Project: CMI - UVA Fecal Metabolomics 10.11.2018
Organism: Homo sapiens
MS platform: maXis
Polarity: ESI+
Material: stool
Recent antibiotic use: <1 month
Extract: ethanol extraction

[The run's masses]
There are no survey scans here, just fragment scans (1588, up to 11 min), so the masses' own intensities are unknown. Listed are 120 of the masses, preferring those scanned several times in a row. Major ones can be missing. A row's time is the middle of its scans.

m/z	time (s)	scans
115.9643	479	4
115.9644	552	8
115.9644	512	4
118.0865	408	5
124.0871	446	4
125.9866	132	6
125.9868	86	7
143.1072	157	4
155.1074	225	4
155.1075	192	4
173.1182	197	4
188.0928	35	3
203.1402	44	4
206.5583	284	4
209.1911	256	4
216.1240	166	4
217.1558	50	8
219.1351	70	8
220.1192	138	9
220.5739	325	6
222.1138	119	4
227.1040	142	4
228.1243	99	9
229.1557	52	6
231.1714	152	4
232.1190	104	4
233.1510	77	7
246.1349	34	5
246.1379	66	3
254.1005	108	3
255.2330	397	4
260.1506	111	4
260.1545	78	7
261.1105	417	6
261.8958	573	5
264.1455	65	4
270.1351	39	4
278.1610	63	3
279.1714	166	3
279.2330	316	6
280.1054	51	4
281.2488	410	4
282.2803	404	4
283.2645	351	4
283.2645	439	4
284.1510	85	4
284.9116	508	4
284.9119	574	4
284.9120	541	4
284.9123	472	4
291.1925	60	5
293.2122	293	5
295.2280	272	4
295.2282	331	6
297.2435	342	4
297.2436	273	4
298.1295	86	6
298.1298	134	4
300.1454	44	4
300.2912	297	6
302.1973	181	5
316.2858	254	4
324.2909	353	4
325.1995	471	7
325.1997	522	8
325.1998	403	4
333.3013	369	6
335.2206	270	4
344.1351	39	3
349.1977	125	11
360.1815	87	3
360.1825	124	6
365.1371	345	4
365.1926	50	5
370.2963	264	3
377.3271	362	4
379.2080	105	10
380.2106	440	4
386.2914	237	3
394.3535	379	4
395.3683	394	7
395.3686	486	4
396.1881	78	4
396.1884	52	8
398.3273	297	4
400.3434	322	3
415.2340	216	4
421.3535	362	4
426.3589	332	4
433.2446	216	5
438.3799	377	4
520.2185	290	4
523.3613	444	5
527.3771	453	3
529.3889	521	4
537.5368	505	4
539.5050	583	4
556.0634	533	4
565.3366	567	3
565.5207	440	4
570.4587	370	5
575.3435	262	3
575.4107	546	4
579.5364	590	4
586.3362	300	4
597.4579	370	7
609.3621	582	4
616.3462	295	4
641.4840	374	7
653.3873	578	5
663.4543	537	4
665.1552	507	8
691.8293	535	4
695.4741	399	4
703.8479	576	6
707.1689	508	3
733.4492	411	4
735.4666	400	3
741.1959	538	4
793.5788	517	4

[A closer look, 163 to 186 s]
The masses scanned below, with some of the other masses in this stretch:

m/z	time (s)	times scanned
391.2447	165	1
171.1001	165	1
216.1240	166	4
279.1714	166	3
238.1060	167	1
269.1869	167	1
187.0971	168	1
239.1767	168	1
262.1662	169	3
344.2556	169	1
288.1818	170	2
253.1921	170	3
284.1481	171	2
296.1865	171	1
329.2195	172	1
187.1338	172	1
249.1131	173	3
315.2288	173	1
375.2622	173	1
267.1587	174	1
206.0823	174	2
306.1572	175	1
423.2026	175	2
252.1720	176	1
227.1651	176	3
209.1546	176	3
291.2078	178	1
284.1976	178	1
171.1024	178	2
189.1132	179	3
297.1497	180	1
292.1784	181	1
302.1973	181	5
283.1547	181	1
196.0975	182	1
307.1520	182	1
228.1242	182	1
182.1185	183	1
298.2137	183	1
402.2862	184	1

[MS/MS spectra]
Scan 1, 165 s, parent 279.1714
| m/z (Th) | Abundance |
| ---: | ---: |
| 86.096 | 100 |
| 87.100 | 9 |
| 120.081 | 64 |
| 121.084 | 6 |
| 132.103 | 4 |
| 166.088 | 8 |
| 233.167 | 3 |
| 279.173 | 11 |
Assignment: Putatively H-Leu-Phe-OH (C15H22N2O3, [M+H]+): CC(C)CC(N)C(=O)NC(Cc1ccccc1)C(=O)O No standard was run, so an isomer is possible. Compound class: Organic acids and derivatives > Carboxylic acids and derivatives.
Annotated peaks: 86.096 = C5H12N+; 120.081 = C8H10N+; 132.103 = C6H14NO2+; 279.173 = C15H23N2O3+ precursor

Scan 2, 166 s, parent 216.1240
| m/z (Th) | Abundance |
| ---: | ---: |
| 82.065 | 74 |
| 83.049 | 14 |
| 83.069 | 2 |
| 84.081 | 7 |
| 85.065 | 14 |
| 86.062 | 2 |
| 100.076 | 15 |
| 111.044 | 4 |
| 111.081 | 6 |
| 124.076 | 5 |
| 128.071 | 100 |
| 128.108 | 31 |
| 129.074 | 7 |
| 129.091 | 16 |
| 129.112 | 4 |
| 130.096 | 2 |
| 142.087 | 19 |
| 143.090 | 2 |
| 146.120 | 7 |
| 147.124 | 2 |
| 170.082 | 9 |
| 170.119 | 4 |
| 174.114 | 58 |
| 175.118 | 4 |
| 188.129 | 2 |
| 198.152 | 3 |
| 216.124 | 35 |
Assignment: The ion is C10H18NO4+. (p = 0.99).
Annotated peaks: 82.065 = C5H8N+; 83.049 = C5H7O+; 84.081 = C5H10N+; 85.065 = C5H9O+; 100.076 = C5H10NO+; 111.081 = C7H11O+; 124.076 = C7H10NO+ loss of C3H8O3; 128.071 = C6H10NO2+ loss of C4H8O2; 128.108 = C7H14NO+ loss of C3H4O3; 129.091 = C7H13O2+ loss of C3H5NO2; 142.087 = C7H12NO2+ loss of C3H6O2; 170.082 = C8H12NO3+ loss of C2H6O; 170.119 = C9H16NO2+ loss of CH2O2; 174.114 = C8H16NO3+ loss of C2H2O; 216.124 = C10H18NO4+ precursor

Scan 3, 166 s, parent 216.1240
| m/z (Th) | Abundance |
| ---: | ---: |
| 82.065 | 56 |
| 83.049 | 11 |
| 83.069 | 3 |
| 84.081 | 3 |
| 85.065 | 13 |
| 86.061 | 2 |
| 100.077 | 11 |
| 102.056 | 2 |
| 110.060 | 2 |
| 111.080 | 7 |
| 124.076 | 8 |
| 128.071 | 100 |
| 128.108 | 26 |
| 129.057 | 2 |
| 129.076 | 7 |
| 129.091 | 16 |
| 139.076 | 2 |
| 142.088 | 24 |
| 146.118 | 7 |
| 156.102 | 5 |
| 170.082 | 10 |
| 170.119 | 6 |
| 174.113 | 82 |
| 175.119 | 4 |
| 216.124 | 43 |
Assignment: The ion is C10H18NO4+. (p = 0.99).
Annotated peaks: 82.065 = C5H8N+; 83.049 = C5H7O+; 85.065 = C5H9O+; 100.077 = C5H10NO+; 111.080 = C7H11O+; 124.076 = C7H10NO+ loss of C3H8O3; 128.071 = C6H10NO2+ loss of C4H8O2; 128.108 = C7H14NO+ loss of C3H4O3; 129.091 = C7H13O2+ loss of C3H5NO2; 142.088 = C7H12NO2+ loss of C3H6O2; 146.118 = C7H16NO2+ loss of C3H2O2; 156.102 = C8H14NO2+ loss of C2H4O2; 170.082 = C8H12NO3+ loss of C2H6O; 174.113 = C8H16NO3+ loss of C2H2O; 216.124 = C10H18NO4+ precursor

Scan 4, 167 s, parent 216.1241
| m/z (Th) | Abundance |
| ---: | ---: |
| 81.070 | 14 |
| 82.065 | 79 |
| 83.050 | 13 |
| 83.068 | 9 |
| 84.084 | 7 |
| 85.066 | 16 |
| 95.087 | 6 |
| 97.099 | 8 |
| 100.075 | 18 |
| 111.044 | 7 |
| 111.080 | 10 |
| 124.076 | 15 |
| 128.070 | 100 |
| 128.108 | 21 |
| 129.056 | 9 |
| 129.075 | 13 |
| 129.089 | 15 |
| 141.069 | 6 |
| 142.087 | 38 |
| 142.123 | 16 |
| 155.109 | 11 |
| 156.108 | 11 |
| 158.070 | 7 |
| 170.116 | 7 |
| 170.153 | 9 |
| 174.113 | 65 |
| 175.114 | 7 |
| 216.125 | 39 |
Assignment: The ion is C10H18NO4+. (p = 0.99).
Annotated peaks: 81.070 = C6H9+; 82.065 = C5H8N+; 83.050 = C5H7O+; 85.066 = C5H9O+; 111.044 = C6H7O2+; 124.076 = C7H10NO+ loss of C3H8O3; 128.070 = C6H10NO2+ loss of C4H8O2; 128.108 = C7H14NO+ loss of C3H4O3; 142.087 = C7H12NO2+ loss of C3H6O2; 142.123 = C8H16NO+ loss of C2H2O3; 174.113 = C8H16NO3+ loss of C2H2O; 216.125 = C10H18NO4+ precursor

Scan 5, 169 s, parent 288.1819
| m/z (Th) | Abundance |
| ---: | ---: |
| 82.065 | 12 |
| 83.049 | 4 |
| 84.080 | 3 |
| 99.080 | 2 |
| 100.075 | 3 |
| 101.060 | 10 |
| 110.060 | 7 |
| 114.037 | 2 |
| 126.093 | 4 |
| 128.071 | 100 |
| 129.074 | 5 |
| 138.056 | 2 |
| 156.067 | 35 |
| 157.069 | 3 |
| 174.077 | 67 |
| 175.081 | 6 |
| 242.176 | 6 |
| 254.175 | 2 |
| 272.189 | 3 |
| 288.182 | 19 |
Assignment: Likely formula C14H25NO5 ([M+H]+, ion C14H26NO5+). (p = 0.95). Likely class: Carboxylic acids and derivatives.
Annotated peaks: 82.065 = C5H8N+; 101.060 = C5H9O2+; 110.060 = C6H8NO+; 128.071 = C6H10NO2+; 156.067 = C7H10NO3+; 174.077 = C7H12NO4+; 242.176 = C13H24NO3+ loss of CH2O2; 288.182 = C14H26NO5+ precursor

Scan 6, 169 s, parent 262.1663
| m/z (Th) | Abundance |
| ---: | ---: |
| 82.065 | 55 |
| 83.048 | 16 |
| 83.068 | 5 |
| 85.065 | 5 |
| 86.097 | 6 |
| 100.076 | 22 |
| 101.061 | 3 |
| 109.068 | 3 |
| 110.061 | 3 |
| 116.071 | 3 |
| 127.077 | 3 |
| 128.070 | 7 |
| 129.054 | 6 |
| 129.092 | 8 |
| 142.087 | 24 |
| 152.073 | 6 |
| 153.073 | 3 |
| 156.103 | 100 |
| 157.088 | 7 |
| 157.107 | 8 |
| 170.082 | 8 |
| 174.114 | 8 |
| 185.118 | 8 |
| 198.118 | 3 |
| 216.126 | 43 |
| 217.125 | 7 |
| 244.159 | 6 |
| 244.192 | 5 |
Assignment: Likely formula C12H23NO5 ([M+H]+, ion C12H24NO5+). (p = 0.99). Likely class: Carboxylic acids and derivatives.
Annotated peaks: 82.065 = C5H8N+; 83.048 = C5H7O+; 85.065 = C5H9O+; 86.097 = C5H12N+; 100.076 = C5H10NO+; 128.070 = C6H10NO2+; 129.092 = C7H13O2+; 142.087 = C7H12NO2+; 156.103 = C8H14NO2+; 185.118 = C10H17O3+ loss of C2H7NO2

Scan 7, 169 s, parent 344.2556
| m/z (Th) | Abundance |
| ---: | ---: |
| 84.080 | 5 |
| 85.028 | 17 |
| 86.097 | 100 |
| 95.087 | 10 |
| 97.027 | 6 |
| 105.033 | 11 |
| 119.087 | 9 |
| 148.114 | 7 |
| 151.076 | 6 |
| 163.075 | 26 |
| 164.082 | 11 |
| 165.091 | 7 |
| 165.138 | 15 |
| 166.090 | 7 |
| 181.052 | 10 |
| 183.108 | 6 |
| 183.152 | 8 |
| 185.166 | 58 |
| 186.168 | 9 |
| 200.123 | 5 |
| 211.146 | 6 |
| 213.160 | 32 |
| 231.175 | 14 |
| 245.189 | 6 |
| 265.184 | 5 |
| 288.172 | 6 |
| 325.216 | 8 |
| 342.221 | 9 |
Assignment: Best ion formula, uncertain: C17H34N3O4+. (p = 0.59).
Annotated peaks: 85.028 = C4H5O2+; 86.097 = C5H12N+; 95.087 = C7H11+; 105.033 = C7H5O+; 119.087 = C9H11+; 151.076 = C9H11O2+; 163.075 = C10H11O2+; 165.091 = C10H13O2+; 185.166 = C10H21N2O+; 213.160 = C11H21N2O2+; 231.175 = C16H23O+
Chance of each structure for C17H33N3O4 [M+H]+: 14% Ile-Val-Ile, CCC(C)C(N)C(=O)NC(C(=O)NC(C(=O)O)C(C)CC)C(C)C; 6% Val-Ile-Ile, CCC(C)C(NC(=O)C(NC(=O)C(N)C(C)C)C(C)CC)C(=O)O; 6% Leu-Val-Ile, CCC(C)C(NC(=O)C(NC(=O)C(N)CC(C)C)C(C)C)C(=O)O; 4% Leu-Val-Leu, CC(C)CC(N)C(=O)NC(C(=O)NC(CC(C)C)C(=O)O)C(C)C; 4% Ile-Val-Leu, CCC(C)C(N)C(=O)NC(C(=O)NC(CC(C)C)C(=O)O)C(C)C; 66% other

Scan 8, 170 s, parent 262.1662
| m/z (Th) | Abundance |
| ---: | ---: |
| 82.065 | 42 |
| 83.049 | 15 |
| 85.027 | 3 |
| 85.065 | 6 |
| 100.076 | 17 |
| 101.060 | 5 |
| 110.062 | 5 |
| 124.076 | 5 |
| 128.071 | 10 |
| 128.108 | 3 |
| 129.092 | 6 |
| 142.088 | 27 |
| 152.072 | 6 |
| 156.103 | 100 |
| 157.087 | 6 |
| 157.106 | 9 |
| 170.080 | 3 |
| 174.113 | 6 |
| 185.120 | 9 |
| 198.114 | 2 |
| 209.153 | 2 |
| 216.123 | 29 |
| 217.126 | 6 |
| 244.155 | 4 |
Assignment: Likely formula C12H23NO5 ([M+H]+, ion C12H24NO5+). (p = 1.00). Likely class: Carboxylic acids and derivatives.
Annotated peaks: 82.065 = C5H8N+; 83.049 = C5H7O+; 85.065 = C5H9O+; 100.076 = C5H10NO+; 101.060 = C5H9O2+; 124.076 = C7H10NO+; 128.071 = C6H10NO2+; 129.092 = C7H13O2+; 156.103 = C8H14NO2+; 174.113 = C8H16NO3+ loss of C4H8O2; 216.123 = C10H18NO4+ loss of C2H6O

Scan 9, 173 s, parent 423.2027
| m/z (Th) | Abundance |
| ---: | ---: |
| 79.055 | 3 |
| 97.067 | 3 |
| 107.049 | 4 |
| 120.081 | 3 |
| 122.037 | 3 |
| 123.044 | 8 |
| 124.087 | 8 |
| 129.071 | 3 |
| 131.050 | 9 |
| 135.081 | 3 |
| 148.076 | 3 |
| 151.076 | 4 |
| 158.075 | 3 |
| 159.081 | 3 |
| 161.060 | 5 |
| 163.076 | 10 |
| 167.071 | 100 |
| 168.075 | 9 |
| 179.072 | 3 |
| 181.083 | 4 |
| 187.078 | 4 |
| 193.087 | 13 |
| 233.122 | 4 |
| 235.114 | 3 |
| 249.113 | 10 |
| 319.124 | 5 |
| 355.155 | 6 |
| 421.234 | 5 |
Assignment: Likely formula C22H30O8 ([M+H]+, ion C22H31O8+). (p = 0.95).
Annotated peaks: 123.044 = C7H7O2+; 131.050 = C9H7O+; 151.076 = C9H11O2+; 161.060 = C10H9O2+; 163.076 = C10H11O2+; 167.071 = C9H11O3+; 193.087 = C11H13O3+; 249.113 = C14H17O4+; 355.155 = C21H23O5+
Chance of each structure for C22H30O8 [M+H]+: 44% 5,5'-Dimethoxysecoisolariciresinol, COc1cc(CC(CO)C(CO)Cc2cc(OC)c(O)c(OC)c2)cc(OC)c1O; 7% COc1cc(CC(O)C(O)CC(O)CCc2cc(OC)c(O)c(OC)c2)ccc1O; 49% other

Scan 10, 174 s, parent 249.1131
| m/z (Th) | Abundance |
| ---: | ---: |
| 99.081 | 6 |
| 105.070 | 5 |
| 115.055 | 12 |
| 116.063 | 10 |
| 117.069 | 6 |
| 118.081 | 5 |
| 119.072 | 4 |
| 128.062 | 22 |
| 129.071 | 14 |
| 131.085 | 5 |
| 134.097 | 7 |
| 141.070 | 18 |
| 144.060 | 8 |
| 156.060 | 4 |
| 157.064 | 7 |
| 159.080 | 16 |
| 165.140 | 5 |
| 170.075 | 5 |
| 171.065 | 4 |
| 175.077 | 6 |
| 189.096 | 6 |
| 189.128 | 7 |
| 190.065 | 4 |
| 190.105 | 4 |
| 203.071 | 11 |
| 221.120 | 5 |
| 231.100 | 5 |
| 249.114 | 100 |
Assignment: The ion is C14H17O4+. (p = 0.98).
Annotated peaks: 99.081 = C6H11O+; 105.070 = C8H9+; 115.055 = C9H7+; 116.063 = C9H8+•; 128.062 = C10H8+•; 131.085 = C10H11+; 141.070 = C11H9+; 157.064 = C11H9O+ loss of C3H8O3; 159.080 = C11H11O+ loss of C3H6O3; 171.065 = C8H11O4+ loss of C6H6; 175.077 = C11H11O2+ loss of C3H6O2; 203.071 = C12H11O3+ loss of C2H6O; 249.114 = C14H17O4+ precursor

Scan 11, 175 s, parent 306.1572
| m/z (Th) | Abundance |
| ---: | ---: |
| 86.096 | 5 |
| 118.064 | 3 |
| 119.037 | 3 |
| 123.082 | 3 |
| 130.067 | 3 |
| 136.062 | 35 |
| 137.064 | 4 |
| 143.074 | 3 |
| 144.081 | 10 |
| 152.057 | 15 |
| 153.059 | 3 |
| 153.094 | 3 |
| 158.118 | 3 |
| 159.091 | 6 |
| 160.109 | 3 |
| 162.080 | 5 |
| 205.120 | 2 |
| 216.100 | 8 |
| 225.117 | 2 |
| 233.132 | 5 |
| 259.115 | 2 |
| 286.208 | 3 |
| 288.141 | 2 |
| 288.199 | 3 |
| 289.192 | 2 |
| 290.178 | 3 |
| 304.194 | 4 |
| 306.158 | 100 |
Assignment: Likely formula C14H19N5O3 ([M+H]+, ion C14H20N5O3+). A better scan would help confirm this. (p = 0.80).
Annotated peaks: 86.096 = C5H12N+; 123.082 = C8H11O+; 136.062 = C5H6N5+; 144.081 = C10H10N+; 152.057 = C5H6N5O+; 158.118 = C8H16NO2+; 159.091 = C10H11N2+; 160.109 = C6H14N3O2+; 162.080 = C9H10N2O+•; 216.100 = C11H12N4O+•; 306.158 = C14H20N5O3+ precursor

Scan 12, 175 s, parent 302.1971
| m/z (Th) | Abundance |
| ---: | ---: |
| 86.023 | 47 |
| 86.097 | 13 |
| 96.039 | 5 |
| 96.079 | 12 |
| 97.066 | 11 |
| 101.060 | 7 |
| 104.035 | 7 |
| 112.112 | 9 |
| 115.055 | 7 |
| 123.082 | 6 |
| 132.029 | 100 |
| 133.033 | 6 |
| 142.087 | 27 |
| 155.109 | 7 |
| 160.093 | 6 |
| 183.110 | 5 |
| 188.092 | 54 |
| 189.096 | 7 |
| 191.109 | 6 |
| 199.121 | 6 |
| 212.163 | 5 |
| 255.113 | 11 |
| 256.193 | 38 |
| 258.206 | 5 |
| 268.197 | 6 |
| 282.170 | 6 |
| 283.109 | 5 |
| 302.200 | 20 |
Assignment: Likely formula C15H27NO5 ([M+H]+, ion C15H28NO5+). (p = 0.95). Likely class: Carboxylic acids and derivatives.
Annotated peaks: 86.023 = C3H4NO2+; 86.097 = C5H12N+; 97.066 = C6H9O+; 101.060 = C5H9O2+; 104.035 = C3H6NO3+; 112.112 = C7H14N+; 115.055 = C9H7+; 132.029 = C4H6NO4+; 142.087 = C7H12NO2+; 188.092 = C8H14NO4+; 302.200 = C15H28NO5+ precursor

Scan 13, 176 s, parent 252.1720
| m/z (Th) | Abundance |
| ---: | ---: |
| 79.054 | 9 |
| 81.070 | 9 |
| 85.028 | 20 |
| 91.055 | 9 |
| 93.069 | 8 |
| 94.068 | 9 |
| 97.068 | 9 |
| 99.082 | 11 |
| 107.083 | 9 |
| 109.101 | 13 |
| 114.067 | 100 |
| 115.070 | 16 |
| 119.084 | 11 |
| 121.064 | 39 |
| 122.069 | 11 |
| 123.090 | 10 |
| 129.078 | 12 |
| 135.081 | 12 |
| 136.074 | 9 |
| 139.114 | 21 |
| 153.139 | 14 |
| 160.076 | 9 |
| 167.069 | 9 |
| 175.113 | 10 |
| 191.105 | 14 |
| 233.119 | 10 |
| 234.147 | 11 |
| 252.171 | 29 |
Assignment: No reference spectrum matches. Formula candidates: C13H22N3O2+, score 0.15. By mass alone: 153.139 C9H17N2+, 135.081 C9H11O+, 109.101 C8H13+, 91.055 C7H7+, 85.028 C4H5O2+, 81.070 C6H9+, 79.054 C6H7+.

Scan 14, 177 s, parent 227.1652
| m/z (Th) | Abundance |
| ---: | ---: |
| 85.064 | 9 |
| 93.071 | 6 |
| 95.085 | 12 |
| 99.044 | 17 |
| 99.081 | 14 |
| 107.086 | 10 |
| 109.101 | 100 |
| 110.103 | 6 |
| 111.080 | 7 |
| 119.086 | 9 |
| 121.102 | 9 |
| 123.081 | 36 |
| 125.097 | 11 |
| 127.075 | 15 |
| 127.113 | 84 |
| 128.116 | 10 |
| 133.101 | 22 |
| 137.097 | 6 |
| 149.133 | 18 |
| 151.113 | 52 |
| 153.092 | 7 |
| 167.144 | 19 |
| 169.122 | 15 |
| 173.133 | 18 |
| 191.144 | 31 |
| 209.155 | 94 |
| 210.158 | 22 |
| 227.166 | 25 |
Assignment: Likely formula C13H22O3 ([M+H]+, ion C13H23O3+). (p = 0.91).
Annotated peaks: 85.064 = C5H9O+; 93.071 = C7H9+; 95.085 = C7H11+; 99.044 = C5H7O2+; 99.081 = C6H11O+; 107.086 = C8H11+; 109.101 = C8H13+; 111.080 = C7H11O+; 119.086 = C9H11+; 121.102 = C9H13+; 123.081 = C8H11O+; 125.097 = C8H13O+; 127.075 = C7H11O2+; 127.113 = C8H15O+; 133.101 = C10H13+; 137.097 = C9H13O+ loss of C4H10O2; 149.133 = C11H17+ loss of C2H6O3; 151.113 = C10H15O+ loss of C3H8O2; 153.092 = C9H13O2+ loss of C4H10O; 167.144 = C11H19O+ loss of C2H4O2; 169.122 = C10H17O2+ loss of C3H6O; 173.133 = C13H17+ loss of 3 H2O; 191.144 = C13H19O+ loss of 2 H2O; 227.166 = C13H23O3+ precursor
Chance of each structure for C13H22O3 [M+H]+: 19% 6,6-dimethyl-2,5,10-undecanetrione, CC(=O)CCCC(C)(C)C(=O)CCC(C)=O; 81% other

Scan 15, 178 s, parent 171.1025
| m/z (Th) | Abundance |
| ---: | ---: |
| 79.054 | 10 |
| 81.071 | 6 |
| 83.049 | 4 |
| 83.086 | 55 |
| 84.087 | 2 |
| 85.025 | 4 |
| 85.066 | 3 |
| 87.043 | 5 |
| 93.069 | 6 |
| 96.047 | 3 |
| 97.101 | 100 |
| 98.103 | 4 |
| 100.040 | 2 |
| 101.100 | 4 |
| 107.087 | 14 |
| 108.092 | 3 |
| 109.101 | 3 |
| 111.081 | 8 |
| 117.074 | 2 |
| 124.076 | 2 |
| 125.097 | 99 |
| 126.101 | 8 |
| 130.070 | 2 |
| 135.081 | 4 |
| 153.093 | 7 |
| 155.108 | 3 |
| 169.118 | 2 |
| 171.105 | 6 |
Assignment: The ion is C9H15O3+. (p = 1.00).
Annotated peaks: 79.054 = C6H7+ loss of C3H8O3; 81.071 = C6H9+ loss of C3H6O3; 83.086 = C6H11+ loss of C3H4O3; 97.101 = C7H13+ loss of C2H2O3; 111.081 = C7H11O+ loss of C2H4O2; 125.097 = C8H13O+ loss of CH2O2; 135.081 = C9H11O+ loss of 2 H2O

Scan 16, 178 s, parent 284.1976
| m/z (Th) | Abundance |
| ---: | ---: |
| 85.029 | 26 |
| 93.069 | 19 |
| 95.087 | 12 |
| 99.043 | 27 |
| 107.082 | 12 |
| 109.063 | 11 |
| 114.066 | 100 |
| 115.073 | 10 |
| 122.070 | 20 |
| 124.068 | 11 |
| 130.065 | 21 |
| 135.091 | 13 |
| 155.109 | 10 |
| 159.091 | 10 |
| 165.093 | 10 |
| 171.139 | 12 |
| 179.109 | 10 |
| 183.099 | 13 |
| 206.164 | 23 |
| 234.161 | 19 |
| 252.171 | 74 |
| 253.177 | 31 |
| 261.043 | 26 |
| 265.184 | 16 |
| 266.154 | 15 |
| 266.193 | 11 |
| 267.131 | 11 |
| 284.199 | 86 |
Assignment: Likely formula C14H25N3O3 ([M+H]+, ion C14H26N3O3+). A better scan would help confirm this. (p = 0.87).
Annotated peaks: 85.029 = C4H5O2+; 93.069 = C7H9+; 107.082 = C3H11N2O2+; 109.063 = C5H7N3+•; 114.066 = C4H8N3O+; 130.065 = C9H8N+; 135.091 = C8H11N2+; 171.139 = C10H19O2+; 234.161 = C13H20N3O+; 252.171 = C13H22N3O2+ loss of CH4O; 284.199 = C14H26N3O3+ precursor

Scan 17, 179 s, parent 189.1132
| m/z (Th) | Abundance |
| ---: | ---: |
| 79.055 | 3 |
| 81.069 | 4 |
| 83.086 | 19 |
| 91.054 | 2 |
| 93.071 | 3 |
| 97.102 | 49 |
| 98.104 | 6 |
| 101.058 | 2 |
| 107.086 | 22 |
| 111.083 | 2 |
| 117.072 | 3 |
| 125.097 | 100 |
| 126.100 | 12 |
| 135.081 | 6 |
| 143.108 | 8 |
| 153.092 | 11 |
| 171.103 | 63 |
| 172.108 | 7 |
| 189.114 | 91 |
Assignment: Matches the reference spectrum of Azelaic acid. Formula C9H16O4, ion [M+H]+, structure C(CCCCCCC(=O)O)C(=O)O. No standard was run, so an isomer is possible. Compound class: Lipids and lipid-like molecules > Fatty Acyls.
Annotated peaks: 83.086 = C6H11+; 97.102 = C7H13+ loss of C2H4O4; 107.086 = C8H11+; 125.097 = C8H13O+ loss of CH2O2 + H2O; 135.081 = C9H11O+ loss of 3 H2O; 143.108 = C8H15O2+ loss of CH2O2; 153.092 = C9H13O2+ loss of 2 H2O; 189.114 = C9H17O4+ precursor

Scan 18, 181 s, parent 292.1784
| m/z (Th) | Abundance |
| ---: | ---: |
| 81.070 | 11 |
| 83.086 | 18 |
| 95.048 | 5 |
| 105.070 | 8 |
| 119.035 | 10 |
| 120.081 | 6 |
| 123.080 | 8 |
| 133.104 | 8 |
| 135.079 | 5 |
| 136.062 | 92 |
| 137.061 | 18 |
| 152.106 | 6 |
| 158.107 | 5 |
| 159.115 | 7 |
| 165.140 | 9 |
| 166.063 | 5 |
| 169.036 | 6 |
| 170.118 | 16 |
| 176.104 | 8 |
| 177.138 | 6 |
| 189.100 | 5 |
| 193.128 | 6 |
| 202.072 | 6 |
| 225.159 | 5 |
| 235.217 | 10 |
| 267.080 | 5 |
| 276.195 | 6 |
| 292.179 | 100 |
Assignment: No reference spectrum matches. Formula: undetermined. By mass alone: 120.081 C8H10N+, 105.070 C8H9+, 83.086 C6H11+, 81.070 C6H9+.

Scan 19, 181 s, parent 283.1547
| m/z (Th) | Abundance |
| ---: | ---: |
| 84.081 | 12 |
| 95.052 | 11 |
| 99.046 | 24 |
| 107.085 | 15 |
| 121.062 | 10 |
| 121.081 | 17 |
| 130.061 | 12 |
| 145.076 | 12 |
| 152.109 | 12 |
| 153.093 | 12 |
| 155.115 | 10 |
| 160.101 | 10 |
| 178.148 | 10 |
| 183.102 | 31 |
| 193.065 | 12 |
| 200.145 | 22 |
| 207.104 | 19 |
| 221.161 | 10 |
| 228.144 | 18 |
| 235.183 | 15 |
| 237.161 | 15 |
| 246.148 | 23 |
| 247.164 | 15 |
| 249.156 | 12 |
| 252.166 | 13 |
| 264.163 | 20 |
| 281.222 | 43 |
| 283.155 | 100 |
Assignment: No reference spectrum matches. Formula: undetermined. By mass alone: 145.076 C9H9N2+, 107.085 C8H11+, 84.081 C5H10N+. Commonly read as 84.081 (lysine or pipecolate immonium), though other structures fit.

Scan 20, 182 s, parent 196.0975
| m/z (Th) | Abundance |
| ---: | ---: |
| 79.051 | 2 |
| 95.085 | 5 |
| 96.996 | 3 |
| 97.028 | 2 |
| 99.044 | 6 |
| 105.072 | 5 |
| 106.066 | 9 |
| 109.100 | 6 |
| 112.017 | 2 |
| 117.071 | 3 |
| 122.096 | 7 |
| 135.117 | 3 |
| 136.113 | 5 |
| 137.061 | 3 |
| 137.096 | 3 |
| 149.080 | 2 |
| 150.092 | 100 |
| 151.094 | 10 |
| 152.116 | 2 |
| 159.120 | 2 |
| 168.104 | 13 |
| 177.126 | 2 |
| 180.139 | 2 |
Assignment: Likely formula C10H13NO3 ([M+H]+, ion C10H14NO3+). A better scan would help confirm this. (p = 0.84).
Annotated peaks: 99.044 = C5H7O2+ loss of C5H7NO; 106.066 = C7H8N+ loss of C3H6O3; 122.096 = C8H12N+ loss of C2H2O3; 150.092 = C9H12NO+ loss of CH2O2

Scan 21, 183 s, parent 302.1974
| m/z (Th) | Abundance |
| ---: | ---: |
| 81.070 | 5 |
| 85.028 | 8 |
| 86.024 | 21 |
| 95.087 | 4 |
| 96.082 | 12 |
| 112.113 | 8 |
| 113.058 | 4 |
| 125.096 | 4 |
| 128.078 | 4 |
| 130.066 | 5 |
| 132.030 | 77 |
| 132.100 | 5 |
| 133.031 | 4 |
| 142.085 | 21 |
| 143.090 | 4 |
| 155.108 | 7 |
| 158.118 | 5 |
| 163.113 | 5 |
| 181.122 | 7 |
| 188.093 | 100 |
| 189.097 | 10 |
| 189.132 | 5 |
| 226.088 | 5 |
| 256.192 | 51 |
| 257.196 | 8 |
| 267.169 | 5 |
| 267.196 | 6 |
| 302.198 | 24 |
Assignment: Likely formula C15H27NO5 ([M+H]+, ion C15H28NO5+). (p = 0.94). Likely class: Carboxylic acids and derivatives.
Annotated peaks: 81.070 = C6H9+; 85.028 = C4H5O2+; 86.024 = C3H4NO2+; 95.087 = C7H11+; 96.082 = C6H10N+; 112.113 = C7H14N+; 130.066 = C9H8N+; 132.030 = C4H6NO4+; 158.118 = C8H16NO2+; 163.113 = C11H15O+; 188.093 = C8H14NO4+; 256.192 = C14H26NO3+ loss of CH2O2; 302.198 = C15H28NO5+ precursor

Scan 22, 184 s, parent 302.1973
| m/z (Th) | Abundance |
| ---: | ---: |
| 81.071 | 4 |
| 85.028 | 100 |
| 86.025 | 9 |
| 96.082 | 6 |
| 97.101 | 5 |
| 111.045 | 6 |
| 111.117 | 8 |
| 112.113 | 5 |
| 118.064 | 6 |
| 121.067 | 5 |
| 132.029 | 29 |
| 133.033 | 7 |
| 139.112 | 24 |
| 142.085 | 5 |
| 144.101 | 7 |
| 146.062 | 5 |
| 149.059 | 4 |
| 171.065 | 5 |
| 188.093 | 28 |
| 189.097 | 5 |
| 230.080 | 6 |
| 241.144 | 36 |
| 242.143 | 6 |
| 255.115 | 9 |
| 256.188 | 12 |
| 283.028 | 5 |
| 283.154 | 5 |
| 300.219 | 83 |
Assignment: Fragments are those of a acylcarnitine. Mass fits CAR 8:1;O, C15H27NO5, as [M+H]+.
Annotated peaks: 85.028 = C4H5O2+; 86.025 = C3H4NO2+; 97.101 = C7H13+; 111.045 = C6H7O2+; 111.117 = C8H15+; 132.029 = C4H6NO4+; 139.112 = C9H15O+; 144.101 = C7H14NO2+; 241.144 = C13H21O4+ loss of C2H7NO

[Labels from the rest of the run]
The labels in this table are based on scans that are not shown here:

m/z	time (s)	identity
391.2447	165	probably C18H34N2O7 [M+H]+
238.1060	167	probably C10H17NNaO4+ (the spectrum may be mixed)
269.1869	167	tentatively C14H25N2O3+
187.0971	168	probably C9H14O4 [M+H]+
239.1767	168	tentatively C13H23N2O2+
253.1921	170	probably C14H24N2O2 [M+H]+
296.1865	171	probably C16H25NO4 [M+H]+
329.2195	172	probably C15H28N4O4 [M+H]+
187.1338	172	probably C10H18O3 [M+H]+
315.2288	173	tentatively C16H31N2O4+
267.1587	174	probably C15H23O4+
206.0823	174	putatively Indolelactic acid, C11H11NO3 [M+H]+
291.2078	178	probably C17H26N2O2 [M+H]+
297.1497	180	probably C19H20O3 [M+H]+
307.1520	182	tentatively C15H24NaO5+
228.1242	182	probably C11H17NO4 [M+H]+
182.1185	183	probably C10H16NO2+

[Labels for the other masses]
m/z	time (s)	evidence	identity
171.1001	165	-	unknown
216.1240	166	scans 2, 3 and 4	C10H18NO4+
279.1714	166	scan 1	putatively H-Leu-Phe-OH or an isomer, C15H22N2O3 [M+H]+
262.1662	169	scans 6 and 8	probably C12H23NO5 [M+H]+
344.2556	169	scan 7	tentatively C17H34N3O4+
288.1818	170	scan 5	probably C14H25NO5 [M+H]+
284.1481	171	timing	probably [M+Na]+ of the molecule that gives 262.1662 (C12H23NO5)
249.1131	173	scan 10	C14H17O4+
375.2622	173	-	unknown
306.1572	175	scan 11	probably C14H19N5O3 [M+H]+
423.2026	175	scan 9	probably C22H30O8 [M+H]+
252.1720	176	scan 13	unknown
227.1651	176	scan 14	probably C13H22O3 [M+H]+
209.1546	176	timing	probably [M+H-H2O]+ of the molecule that gives 227.1651 (C13H22O3)
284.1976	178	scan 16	probably C14H25N3O3 [M+H]+
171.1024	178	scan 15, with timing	probably [M+H-H2O]+ of the molecule that gives 189.1132 (putatively Azelaic acid)
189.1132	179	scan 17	putatively Azelaic acid, C9H16O4 [M+H]+
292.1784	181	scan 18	unknown
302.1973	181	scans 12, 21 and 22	CAR 8:1;O, C15H27NO5 [M+H]+
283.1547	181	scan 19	unknown
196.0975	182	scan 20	probably C10H13NO3 [M+H]+
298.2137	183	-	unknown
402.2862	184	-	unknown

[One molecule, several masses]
- At 169 s, 2 masses probably come from one molecule, C12H23NO5: 262.1662 [M+H]+ and 284.1481 [M+Na]+.
- At 176 s, 2 masses probably come from one molecule, C13H22O3: 227.1651 [M+H]+ and 209.1546 [M+H-H2O]+.
- At 179 s, 2 masses probably come from one molecule, putatively Azelaic acid (C9H16O4): 189.1132 [M+H]+ and 171.1024 [M+H-H2O]+.